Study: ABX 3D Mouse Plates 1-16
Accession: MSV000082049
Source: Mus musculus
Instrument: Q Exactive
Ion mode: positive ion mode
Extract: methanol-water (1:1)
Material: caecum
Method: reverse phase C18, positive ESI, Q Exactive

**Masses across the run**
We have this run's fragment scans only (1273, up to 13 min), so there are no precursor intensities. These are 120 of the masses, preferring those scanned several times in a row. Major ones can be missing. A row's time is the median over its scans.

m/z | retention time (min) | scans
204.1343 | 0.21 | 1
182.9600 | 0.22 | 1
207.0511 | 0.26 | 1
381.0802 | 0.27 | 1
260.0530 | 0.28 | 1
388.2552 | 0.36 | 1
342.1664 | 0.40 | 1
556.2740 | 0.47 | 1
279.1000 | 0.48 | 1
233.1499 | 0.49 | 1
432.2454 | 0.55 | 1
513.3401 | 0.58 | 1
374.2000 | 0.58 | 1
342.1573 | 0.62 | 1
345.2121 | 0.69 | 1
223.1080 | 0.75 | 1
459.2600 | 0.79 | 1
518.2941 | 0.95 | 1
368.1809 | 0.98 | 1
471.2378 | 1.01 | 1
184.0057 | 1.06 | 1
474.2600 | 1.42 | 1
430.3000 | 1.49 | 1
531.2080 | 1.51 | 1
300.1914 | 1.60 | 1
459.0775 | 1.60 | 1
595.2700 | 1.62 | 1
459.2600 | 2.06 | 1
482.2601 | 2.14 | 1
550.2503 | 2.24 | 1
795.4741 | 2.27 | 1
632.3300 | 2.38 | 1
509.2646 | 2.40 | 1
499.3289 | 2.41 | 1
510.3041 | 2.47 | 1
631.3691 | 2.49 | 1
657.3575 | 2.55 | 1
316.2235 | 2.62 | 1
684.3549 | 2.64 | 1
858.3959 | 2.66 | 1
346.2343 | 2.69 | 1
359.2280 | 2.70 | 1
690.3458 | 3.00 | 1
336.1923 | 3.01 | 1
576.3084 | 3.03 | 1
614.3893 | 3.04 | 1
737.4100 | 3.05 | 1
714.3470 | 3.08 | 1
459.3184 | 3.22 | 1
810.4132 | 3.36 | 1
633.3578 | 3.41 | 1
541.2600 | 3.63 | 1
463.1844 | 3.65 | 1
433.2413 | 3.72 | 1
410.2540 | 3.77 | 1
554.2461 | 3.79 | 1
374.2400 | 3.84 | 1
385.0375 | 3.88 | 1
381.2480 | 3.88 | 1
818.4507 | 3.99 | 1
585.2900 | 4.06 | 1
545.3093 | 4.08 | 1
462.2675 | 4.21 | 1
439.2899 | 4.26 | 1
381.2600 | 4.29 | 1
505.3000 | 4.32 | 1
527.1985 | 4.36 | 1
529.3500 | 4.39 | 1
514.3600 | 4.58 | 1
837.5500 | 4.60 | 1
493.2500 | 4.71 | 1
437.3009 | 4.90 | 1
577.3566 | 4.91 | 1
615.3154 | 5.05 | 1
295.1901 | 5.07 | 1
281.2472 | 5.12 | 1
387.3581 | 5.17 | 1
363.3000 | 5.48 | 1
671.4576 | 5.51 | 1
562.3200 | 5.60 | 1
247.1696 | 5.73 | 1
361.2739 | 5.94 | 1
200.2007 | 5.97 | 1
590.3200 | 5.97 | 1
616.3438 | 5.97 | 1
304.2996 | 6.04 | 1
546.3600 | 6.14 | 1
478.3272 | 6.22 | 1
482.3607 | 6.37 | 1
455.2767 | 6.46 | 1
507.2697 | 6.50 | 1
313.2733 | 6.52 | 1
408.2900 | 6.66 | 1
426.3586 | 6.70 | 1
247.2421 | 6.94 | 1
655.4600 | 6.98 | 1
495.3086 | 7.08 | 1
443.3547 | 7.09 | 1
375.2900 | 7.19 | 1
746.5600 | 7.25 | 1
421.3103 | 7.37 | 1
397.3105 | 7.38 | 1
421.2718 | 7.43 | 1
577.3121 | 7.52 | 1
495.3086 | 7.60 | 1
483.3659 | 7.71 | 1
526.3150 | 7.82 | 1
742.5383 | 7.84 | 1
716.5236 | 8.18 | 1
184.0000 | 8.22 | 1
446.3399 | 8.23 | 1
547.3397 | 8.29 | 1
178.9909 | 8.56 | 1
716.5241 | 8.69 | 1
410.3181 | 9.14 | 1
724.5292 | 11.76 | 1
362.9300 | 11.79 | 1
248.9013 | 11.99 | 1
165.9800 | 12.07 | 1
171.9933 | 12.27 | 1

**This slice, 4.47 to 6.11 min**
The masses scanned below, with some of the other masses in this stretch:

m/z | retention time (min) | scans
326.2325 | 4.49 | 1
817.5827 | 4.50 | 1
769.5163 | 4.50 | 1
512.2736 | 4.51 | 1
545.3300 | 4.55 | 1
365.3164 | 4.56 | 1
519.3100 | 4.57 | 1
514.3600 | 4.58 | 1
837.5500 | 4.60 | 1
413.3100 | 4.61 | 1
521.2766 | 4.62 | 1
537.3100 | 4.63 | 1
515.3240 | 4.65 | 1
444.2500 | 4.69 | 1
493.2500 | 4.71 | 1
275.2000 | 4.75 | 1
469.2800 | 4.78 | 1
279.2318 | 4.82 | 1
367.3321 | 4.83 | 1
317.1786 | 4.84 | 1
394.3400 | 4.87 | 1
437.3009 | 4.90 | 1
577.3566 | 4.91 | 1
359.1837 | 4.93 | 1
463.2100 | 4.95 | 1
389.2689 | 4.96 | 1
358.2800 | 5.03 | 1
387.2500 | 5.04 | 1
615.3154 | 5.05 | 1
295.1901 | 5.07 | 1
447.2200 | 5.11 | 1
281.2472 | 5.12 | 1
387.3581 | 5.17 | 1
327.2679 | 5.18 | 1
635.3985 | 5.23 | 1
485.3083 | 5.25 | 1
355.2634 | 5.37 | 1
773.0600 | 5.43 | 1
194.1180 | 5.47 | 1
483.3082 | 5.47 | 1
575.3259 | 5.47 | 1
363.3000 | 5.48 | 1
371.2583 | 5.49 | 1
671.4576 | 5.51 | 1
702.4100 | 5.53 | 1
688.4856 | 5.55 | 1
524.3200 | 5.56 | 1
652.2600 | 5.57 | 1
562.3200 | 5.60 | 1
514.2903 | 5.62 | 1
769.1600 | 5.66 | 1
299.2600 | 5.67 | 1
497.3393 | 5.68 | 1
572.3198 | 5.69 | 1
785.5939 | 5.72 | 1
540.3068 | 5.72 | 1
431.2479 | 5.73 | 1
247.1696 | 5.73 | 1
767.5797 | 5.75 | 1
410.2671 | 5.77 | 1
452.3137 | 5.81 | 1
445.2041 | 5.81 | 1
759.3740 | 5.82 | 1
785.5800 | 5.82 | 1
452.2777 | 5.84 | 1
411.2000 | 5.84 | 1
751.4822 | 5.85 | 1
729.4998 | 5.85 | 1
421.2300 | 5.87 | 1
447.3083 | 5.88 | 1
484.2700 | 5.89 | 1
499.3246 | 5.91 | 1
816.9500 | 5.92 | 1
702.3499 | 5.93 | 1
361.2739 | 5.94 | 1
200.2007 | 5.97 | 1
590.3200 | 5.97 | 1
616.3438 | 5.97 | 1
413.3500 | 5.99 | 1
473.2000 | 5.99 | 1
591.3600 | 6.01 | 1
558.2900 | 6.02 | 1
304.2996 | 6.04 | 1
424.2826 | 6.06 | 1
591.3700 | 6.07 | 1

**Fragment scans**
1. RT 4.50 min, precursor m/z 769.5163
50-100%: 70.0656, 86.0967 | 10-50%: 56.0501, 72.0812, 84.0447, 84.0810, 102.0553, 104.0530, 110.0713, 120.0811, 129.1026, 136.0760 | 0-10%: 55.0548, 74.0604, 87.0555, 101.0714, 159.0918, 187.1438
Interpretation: Fragments with one fitting formula: 136.0760 C8H10NO+, 129.1026 C6H13N2O+, 120.0811 C8H10N+, 110.0713 C5H8N3+, 102.0553 C4H8NO2+, 101.0714 C4H9N2O+, 86.0967 C5H12N+, 84.0810 C5H10N+, 84.0447 C4H6NO+, 74.0604 C3H8NO+, 72.0812 C4H10N+, 70.0656 C4H8N+, 56.0501 C3H6N+. Possible markers: 136.0760 (tyrosine immonium), 120.0811 (phenylalanine immonium), 110.0713 (histidine immonium). No confident formula. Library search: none.

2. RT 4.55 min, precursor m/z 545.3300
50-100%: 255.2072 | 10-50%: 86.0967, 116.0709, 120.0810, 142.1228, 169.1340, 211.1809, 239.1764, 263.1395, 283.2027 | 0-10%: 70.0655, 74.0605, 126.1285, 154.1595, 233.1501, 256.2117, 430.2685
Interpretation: Fragments with one fitting formula: 169.1340 C9H17N2O+, 154.1595 C10H20N+, 142.1228 C8H16NO+, 120.0810 C8H10N+, 116.0709 C5H10NO2+, 86.0967 C5H12N+. Possible markers: 120.0810 (phenylalanine immonium), 86.0967 (leucine or isoleucine immonium). Candidate ion formulas, none certain: C24H45N6O8+ 0.28. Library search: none.

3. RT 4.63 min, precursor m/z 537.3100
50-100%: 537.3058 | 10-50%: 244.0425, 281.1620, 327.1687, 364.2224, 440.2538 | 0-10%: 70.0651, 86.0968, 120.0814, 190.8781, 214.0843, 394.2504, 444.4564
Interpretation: Fragments with one fitting formula: 120.0814 C8H10N+, 86.0968 C5H12N+, 70.0651 C4H8N+. Possible markers: 120.0814 (phenylalanine immonium), 86.0968 (leucine or isoleucine immonium), 70.0651 (proline immonium). No confident formula. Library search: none.

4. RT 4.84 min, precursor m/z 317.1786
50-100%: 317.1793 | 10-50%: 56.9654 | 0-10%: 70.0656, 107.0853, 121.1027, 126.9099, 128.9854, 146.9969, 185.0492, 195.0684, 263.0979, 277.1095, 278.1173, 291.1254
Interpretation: Fragments with one fitting formula: 107.0853 C8H11+, 70.0656 C4H8N+. No confident formula. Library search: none.

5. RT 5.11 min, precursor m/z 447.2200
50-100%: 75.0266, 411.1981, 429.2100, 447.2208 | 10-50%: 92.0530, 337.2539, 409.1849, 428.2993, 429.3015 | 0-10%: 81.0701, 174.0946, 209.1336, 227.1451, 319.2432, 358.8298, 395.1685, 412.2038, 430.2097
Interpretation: Precursor loses H2O to 429.2100. Fragments with one fitting formula: 81.0701 C6H9+. No confident formula. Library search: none.

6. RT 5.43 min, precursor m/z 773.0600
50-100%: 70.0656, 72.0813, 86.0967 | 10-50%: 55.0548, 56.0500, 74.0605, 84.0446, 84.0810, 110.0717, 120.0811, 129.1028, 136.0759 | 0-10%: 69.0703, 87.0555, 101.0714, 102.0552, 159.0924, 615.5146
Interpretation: Fragments with one fitting formula: 159.0924 C10H11N2+, 136.0759 C8H10NO+, 129.1028 C6H13N2O+, 120.0811 C8H10N+, 110.0717 C5H8N3+, 102.0552 C4H8NO2+, 101.0714 C4H9N2O+, 86.0967 C5H12N+, 84.0810 C5H10N+, 84.0446 C4H6NO+, 74.0605 C3H8NO+, 72.0813 C4H10N+, 70.0656 C4H8N+, 56.0500 C3H6N+, 55.0548 C4H7+. Possible markers: 136.0759 (tyrosine immonium), 120.0811 (phenylalanine immonium), 110.0717 (histidine immonium). No confident formula. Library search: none.

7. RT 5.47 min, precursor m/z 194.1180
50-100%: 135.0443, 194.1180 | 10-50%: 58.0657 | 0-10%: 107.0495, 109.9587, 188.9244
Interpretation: Tentatively (4-carboxyphenyl)methyl-trimethylazanium, C[N+](C)(C)Cc1ccc(C(=O)O)cc1 (C11H16NO2, [M]+). (p = 0.56).
Structure candidates for C11H16NO2 [M]+, most likely first: (4-carboxyphenyl)methyl-trimethylazanium, C[N+](C)(C)Cc1ccc(C(=O)O)cc1 56%; (3-carboxyphenyl)methyl-trimethylazanium, C[N+](C)(C)Cc1cccc(C(=O)O)c1 6%; something else 38%
Peak assignments: 194.1180 C11H16NO2+ precursor; 135.0443 C8H7O2+ loss of C3H9N; 107.0495 C7H7O+ loss of C4H9NO; 58.0657 C3H8N+

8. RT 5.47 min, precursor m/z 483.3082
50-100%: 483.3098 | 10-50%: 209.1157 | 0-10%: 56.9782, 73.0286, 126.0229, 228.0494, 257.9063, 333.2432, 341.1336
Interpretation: Likely formula C28H44O5 ([M+Na]+, ion C28H44NaO5+). A better scan would help confirm this. (p = 0.71).
Peak assignments: 483.3098 C28H44NaO5+ precursor; 333.2432 C21H33O3+; 209.1157 C10H18NaO3+; 73.0286 C3H5O2+

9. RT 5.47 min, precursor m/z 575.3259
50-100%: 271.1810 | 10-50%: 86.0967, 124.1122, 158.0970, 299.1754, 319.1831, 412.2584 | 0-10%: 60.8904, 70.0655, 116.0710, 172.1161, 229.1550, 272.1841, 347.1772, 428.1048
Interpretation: Fragments with one fitting formula: 158.0970 C11H12N+, 124.1122 C8H14N+, 116.0710 C5H10NO2+, 86.0967 C5H12N+. Possible markers: 86.0967 (leucine or isoleucine immonium). No confident formula. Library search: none.

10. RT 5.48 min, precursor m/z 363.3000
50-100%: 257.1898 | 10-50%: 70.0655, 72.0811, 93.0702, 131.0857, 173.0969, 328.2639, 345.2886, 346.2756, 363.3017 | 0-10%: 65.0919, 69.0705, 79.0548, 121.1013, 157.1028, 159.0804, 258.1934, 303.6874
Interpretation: Tentative composition C22H39N2O2+. (p = 0.89).
Peak assignments: 363.3017 C22H39N2O2+ precursor; 346.2756 C22H36NO2+ loss of NH3; 328.2639 C22H34NO+ loss of H2O + NH3; 173.0969 C12H13O+; 159.0804 C11H11O+; 131.0857 C10H11+; 121.1013 C9H13+; 93.0702 C7H9+; 79.0548 C6H7+; 72.0811 C4H10N+; 70.0655 C4H8N+; 69.0705 C5H9+

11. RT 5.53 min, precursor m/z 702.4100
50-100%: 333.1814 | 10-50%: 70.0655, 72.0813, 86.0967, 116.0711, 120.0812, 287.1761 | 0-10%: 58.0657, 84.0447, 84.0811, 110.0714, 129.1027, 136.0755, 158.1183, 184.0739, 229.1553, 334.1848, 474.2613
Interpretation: Fragments with one fitting formula: 158.1183 C8H16NO2+, 129.1027 C6H13N2O+, 120.0812 C8H10N+, 116.0711 C5H10NO2+, 86.0967 C5H12N+, 84.0811 C5H10N+, 84.0447 C4H6NO+, 72.0813 C4H10N+, 70.0655 C4H8N+, 58.0657 C3H8N+. No confident formula. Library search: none.

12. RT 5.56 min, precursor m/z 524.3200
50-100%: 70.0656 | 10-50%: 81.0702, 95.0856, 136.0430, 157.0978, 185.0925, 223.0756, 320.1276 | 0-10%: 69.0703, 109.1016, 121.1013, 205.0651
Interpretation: Fragments with one fitting formula: 157.0978 C7H13N2O2+, 95.0856 C7H11+, 81.0702 C6H9+, 70.0656 C4H8N+. Possible markers: 70.0656 (proline immonium). No confident formula. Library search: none.

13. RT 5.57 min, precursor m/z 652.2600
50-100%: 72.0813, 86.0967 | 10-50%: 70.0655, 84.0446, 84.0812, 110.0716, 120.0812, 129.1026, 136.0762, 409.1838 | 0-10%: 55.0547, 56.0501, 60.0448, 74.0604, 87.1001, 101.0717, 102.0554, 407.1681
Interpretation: Fragments with one fitting formula: 136.0762 C8H10NO+, 129.1026 C6H13N2O+, 120.0812 C8H10N+, 110.0716 C5H8N3+, 102.0554 C4H8NO2+, 86.0967 C5H12N+, 84.0812 C5H10N+, 84.0446 C4H6NO+, 74.0604 C3H8NO+, 72.0813 C4H10N+, 70.0655 C4H8N+, 60.0448 C2H6NO+, 56.0501 C3H6N+, 55.0547 C4H7+. Possible markers: 136.0762 (tyrosine immonium), 120.0812 (phenylalanine immonium), 110.0716 (histidine immonium). No confident formula. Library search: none.

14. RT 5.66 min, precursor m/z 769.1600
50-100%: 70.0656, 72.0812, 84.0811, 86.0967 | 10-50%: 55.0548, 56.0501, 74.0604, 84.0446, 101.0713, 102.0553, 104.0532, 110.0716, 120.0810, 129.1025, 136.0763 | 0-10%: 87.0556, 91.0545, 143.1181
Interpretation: Fragments with one fitting formula: 143.1181 C7H15N2O+, 136.0763 C8H10NO+, 129.1025 C6H13N2O+, 120.0810 C8H10N+, 110.0716 C5H8N3+, 102.0553 C4H8NO2+, 101.0713 C4H9N2O+, 87.0556 C3H7N2O+, 86.0967 C5H12N+, 84.0811 C5H10N+, 84.0446 C4H6NO+, 74.0604 C3H8NO+, 72.0812 C4H10N+, 70.0656 C4H8N+, 56.0501 C3H6N+, 55.0548 C4H7+. Possible markers: 136.0763 (tyrosine immonium), 120.0810 (phenylalanine immonium), 110.0716 (histidine immonium). No confident formula. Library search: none.

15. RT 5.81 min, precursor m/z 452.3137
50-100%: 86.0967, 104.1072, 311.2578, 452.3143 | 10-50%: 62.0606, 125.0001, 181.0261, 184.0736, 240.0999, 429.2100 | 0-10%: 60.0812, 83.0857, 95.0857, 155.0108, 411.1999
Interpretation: Likely formula C22H46NO6P ([M+H]+, ion C22H47NO6P+). (p = 0.95).
Peak assignments: 452.3143 C22H47NO6P+ precursor; 311.2578 C19H35O3+; 240.0999 C8H19NO5P+; 184.0736 C5H15NO4P+; 181.0261 C5H10O5P+; 125.0001 C2H6O4P+; 104.1072 C5H14NO+; 95.0857 C7H11+; 86.0967 C5H12N+; 62.0606 C2H8NO+; 60.0812 C3H10N+

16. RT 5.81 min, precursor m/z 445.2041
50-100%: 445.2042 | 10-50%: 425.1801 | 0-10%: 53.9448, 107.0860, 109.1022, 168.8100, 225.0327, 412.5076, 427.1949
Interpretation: Precursor loses H2O to 427.1949. Fragments with one fitting formula: 107.0860 C8H11+. No confident formula. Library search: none.

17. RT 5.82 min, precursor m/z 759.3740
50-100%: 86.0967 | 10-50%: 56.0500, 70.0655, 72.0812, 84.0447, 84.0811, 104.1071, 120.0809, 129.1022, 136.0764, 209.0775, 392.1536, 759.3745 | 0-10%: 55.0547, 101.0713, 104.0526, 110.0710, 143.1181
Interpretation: Fragments with one fitting formula: 143.1181 C7H15N2O+, 136.0764 C8H10NO+, 129.1022 C6H13N2O+, 120.0809 C8H10N+, 110.0710 C5H8N3+, 104.1071 C5H14NO+, 101.0713 C4H9N2O+, 86.0967 C5H12N+, 84.0811 C5H10N+, 84.0447 C4H6NO+, 72.0812 C4H10N+, 70.0655 C4H8N+, 56.0500 C3H6N+, 55.0547 C4H7+. Possible markers: 136.0764 (tyrosine immonium), 120.0809 (phenylalanine immonium), 84.0811 (lysine or pipecolate immonium). No confident formula. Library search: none.

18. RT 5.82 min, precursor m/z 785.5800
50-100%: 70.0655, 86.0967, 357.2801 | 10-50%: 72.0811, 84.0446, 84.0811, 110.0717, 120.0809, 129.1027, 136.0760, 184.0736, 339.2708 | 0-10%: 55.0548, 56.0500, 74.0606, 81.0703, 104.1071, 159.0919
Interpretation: Fragments with one fitting formula: 159.0919 C10H11N2+, 136.0760 C8H10NO+, 129.1027 C6H13N2O+, 120.0809 C8H10N+, 110.0717 C5H8N3+, 104.1071 C5H14NO+, 86.0967 C5H12N+, 84.0811 C5H10N+, 84.0446 C4H6NO+, 81.0703 C6H9+, 74.0606 C3H8NO+, 72.0811 C4H10N+, 70.0655 C4H8N+, 56.0500 C3H6N+, 55.0548 C4H7+. Possible markers: 136.0760 (tyrosine immonium), 120.0809 (phenylalanine immonium), 110.0717 (histidine immonium). No confident formula. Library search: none.

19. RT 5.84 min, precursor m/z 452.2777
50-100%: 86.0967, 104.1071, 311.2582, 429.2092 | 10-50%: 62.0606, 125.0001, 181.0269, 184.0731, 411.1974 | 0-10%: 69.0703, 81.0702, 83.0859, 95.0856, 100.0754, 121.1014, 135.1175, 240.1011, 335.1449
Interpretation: Ion formula C21H43NO7P+; adduct and structure open. A better scan would help confirm this. (p = 0.97).
Peak assignments: 311.2582 C19H35O3+; 184.0731 C5H15NO4P+; 181.0269 C5H10O5P+; 135.1175 C10H15+; 125.0001 C2H6O4P+; 121.1014 C9H13+; 104.1071 C5H14NO+; 100.0754 C5H10NO+; 95.0856 C7H11+; 86.0967 C5H12N+; 83.0859 C6H11+; 81.0702 C6H9+; 69.0703 C5H9+; 62.0606 C2H8NO+

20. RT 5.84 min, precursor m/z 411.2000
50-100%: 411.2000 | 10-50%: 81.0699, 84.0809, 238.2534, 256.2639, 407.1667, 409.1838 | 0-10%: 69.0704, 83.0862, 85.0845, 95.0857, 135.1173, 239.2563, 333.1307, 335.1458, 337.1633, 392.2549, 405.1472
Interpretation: Fragments with one fitting formula: 135.1173 C10H15+, 95.0857 C7H11+, 84.0809 C5H10N+, 83.0862 C6H11+, 81.0699 C6H9+, 69.0704 C5H9+. Possible markers: 84.0809 (lysine or pipecolate immonium). No confident formula. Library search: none.

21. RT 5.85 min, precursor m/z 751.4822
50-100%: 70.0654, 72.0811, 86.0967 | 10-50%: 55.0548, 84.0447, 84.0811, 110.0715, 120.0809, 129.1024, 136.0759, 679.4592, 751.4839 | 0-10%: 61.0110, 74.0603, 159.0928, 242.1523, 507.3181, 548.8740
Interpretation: Fragments with one fitting formula: 136.0759 C8H10NO+, 129.1024 C6H13N2O+, 120.0809 C8H10N+, 110.0715 C5H8N3+, 86.0967 C5H12N+, 84.0811 C5H10N+, 84.0447 C4H6NO+, 74.0603 C3H8NO+, 72.0811 C4H10N+, 70.0654 C4H8N+, 55.0548 C4H7+. Possible markers: 136.0759 (tyrosine immonium), 120.0809 (phenylalanine immonium), 110.0715 (histidine immonium). Candidate ion formulas, none certain: C34H67N6O12+ 0.17. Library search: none.

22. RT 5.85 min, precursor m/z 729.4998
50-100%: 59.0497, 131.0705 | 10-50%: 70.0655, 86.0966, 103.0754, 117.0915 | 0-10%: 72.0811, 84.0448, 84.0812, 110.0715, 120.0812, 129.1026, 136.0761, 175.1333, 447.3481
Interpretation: Fragments with one fitting formula: 136.0761 C8H10NO+, 131.0705 C6H11O3+, 129.1026 C6H13N2O+, 120.0812 C8H10N+, 117.0915 C6H13O2+, 103.0754 C5H11O2+, 86.0966 C5H12N+, 84.0812 C5H10N+, 84.0448 C4H6NO+, 72.0811 C4H10N+, 70.0655 C4H8N+, 59.0497 C3H7O+. Possible markers: 86.0966 (leucine or isoleucine immonium). No confident formula. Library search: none.

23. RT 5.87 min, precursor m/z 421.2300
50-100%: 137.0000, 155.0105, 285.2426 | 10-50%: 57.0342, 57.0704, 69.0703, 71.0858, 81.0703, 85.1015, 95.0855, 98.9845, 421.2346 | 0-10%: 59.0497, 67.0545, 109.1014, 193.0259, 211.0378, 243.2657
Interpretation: Fragments with one fitting formula: 109.1014 C8H13+, 95.0855 C7H11+, 85.1015 C6H13+, 81.0703 C6H9+, 71.0858 C5H11+, 69.0703 C5H9+, 67.0545 C5H7+, 59.0497 C3H7O+, 57.0704 C4H9+, 57.0342 C3H5O+. No confident formula. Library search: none.

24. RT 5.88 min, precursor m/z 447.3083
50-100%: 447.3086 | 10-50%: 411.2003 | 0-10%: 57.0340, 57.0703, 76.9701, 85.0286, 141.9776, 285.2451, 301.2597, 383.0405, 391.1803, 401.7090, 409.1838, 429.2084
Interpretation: Tentative composition C25H44NaO5+. Another ion of the same compound would help confirm this.

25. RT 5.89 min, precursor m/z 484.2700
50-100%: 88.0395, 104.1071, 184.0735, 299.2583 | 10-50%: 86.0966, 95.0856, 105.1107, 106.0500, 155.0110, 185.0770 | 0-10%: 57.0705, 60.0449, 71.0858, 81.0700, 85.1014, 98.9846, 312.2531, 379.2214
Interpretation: Fragments with one fitting formula: 106.0500 C3H8NO3+, 104.1071 C5H14NO+, 95.0856 C7H11+, 88.0395 C3H6NO2+, 86.0966 C5H12N+, 85.1014 C6H13+, 81.0700 C6H9+, 71.0858 C5H11+, 60.0449 C2H6NO+, 57.0705 C4H9+. Possible markers: 104.1071 (choline). No confident formula. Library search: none.

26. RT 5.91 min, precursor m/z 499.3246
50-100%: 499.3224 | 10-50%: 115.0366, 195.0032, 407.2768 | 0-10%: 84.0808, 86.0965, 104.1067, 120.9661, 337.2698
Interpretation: Fragments with one fitting formula: 104.1067 C5H14NO+, 86.0965 C5H12N+, 84.0808 C5H10N+. Possible markers: 104.1067 (choline). No confident formula. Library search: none.

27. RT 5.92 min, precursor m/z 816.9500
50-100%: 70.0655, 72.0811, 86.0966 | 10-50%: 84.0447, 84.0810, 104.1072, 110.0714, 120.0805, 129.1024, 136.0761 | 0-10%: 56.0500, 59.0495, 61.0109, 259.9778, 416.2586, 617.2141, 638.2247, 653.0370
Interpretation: Fragments with one fitting formula: 136.0761 C8H10NO+, 129.1024 C6H13N2O+, 120.0805 C8H10N+, 110.0714 C5H8N3+, 104.1072 C5H14NO+, 86.0966 C5H12N+, 84.0810 C5H10N+, 84.0447 C4H6NO+, 72.0811 C4H10N+, 70.0655 C4H8N+, 59.0495 C3H7O+, 56.0500 C3H6N+. Possible markers: 136.0761 (tyrosine immonium), 120.0805 (phenylalanine immonium), 110.0714 (histidine immonium). No confident formula. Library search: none.

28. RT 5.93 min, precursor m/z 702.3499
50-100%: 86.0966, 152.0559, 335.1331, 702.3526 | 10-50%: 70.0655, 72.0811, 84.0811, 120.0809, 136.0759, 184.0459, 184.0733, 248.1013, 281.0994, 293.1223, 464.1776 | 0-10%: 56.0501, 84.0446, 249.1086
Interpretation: Tentative composition C33H53N5NaO8S+. A better scan would help confirm this. (p = 0.73).
Peak assignments: 702.3526 C33H53N5NaO8S+ precursor; 249.1086 C9H17N2O6+; 248.1013 C10H15N3NaO3+; 152.0559 C4H10NO5+; 136.0759 C8H10NO+; 120.0809 C8H10N+; 86.0966 C5H12N+; 84.0811 C5H10N+; 84.0446 C4H6NO+; 72.0811 C4H10N+; 70.0655 C4H8N+; 56.0501 C3H6N+

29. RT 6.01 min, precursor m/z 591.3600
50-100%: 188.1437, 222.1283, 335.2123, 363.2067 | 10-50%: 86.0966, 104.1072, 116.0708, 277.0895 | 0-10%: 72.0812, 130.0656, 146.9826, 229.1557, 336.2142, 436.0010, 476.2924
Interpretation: Fragments with one fitting formula: 130.0656 C9H8N+, 116.0708 C5H10NO2+, 104.1072 C5H14NO+, 86.0966 C5H12N+, 72.0812 C4H10N+. Possible markers: 104.1072 (choline), 86.0966 (leucine or isoleucine immonium). No confident formula. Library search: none.

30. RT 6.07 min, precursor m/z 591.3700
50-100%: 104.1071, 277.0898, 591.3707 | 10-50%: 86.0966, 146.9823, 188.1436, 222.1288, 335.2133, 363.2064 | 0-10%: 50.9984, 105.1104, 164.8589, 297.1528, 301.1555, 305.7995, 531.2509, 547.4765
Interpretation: Fragments with one fitting formula: 104.1071 C5H14NO+, 86.0966 C5H12N+. Possible markers: 104.1071 (choline), 86.0966 (leucine or isoleucine immonium). No confident formula. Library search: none.

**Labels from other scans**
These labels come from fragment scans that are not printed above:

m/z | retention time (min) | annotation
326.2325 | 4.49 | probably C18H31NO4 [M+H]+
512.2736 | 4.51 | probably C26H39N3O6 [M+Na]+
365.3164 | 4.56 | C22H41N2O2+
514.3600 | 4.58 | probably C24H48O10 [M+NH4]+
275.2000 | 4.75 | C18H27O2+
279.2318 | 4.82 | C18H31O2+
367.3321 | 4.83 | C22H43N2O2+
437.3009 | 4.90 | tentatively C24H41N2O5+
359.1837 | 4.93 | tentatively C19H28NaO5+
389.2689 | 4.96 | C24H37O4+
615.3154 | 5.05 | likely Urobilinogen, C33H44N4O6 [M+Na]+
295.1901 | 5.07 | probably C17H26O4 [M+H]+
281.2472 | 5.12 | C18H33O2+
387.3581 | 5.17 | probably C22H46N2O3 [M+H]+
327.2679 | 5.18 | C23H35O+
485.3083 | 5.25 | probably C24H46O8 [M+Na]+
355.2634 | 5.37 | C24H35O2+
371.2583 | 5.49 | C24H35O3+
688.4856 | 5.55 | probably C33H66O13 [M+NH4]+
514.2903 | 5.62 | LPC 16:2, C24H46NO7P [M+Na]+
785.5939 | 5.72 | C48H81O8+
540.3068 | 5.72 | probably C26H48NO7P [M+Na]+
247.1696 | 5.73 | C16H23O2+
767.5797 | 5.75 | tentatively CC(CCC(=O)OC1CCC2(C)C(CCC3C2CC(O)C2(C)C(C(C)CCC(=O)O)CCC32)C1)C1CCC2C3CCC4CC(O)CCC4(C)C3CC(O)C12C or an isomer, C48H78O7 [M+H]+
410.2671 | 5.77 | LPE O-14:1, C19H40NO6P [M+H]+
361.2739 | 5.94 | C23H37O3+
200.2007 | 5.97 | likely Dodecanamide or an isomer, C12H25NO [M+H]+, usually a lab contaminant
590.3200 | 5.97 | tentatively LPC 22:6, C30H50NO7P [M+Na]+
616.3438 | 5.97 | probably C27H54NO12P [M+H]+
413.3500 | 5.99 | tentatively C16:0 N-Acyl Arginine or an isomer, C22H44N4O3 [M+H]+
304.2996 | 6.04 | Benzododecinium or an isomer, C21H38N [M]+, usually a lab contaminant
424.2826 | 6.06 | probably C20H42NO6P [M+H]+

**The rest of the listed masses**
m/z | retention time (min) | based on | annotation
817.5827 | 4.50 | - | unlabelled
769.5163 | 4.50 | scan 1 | unlabelled
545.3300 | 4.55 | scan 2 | unlabelled
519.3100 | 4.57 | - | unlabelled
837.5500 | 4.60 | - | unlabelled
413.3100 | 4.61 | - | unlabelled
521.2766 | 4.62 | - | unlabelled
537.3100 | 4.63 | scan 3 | unlabelled
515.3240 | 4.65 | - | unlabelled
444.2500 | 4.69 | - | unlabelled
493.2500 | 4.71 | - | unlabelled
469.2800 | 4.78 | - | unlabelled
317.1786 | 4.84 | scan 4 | unlabelled
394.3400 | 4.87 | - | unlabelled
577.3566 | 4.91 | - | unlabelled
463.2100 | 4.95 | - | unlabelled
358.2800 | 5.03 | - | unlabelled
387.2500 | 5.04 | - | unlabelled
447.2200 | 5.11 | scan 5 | unlabelled
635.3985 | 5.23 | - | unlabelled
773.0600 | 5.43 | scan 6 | unlabelled
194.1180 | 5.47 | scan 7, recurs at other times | tentatively (4-carboxyphenyl)methyl-trimethylazanium, C11H16NO2 [M]+, usually a lab contaminant (perhaps background, or a peak's tail)
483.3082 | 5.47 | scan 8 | probably C28H44O5 [M+Na]+
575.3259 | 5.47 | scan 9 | unlabelled
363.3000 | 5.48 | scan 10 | tentatively C22H39N2O2+
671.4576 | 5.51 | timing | probably [M+H]+ of the molecule that gives 688.4856 (C33H66O13)
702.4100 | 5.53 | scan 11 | unlabelled
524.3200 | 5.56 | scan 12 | unlabelled
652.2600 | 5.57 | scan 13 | unlabelled
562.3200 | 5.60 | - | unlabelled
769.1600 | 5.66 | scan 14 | unlabelled
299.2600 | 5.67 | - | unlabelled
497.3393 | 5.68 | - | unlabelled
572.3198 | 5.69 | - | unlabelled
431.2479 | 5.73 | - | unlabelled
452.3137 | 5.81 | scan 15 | probably C22H46NO6P [M+H]+
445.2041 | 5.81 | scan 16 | unlabelled
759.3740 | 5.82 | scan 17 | unlabelled
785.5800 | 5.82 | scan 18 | unlabelled
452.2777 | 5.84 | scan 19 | probably C21H43NO7P+
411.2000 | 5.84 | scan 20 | unlabelled
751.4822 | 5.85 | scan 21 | unlabelled
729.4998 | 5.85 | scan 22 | unlabelled
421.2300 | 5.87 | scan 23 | unlabelled
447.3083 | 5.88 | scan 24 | tentatively C25H44NaO5+
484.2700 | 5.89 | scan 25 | unlabelled
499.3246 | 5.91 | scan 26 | unlabelled
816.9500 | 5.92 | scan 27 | unlabelled
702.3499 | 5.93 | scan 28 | tentatively C33H53N5NaO8S+
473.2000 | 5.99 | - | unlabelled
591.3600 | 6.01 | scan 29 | unlabelled
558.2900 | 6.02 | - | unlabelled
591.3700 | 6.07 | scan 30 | unlabelled

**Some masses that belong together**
- At 5.55 min, 2 masses probably come from one molecule, C33H66O13: 688.4856 [M+NH4]+ and 671.4576 [M+H]+.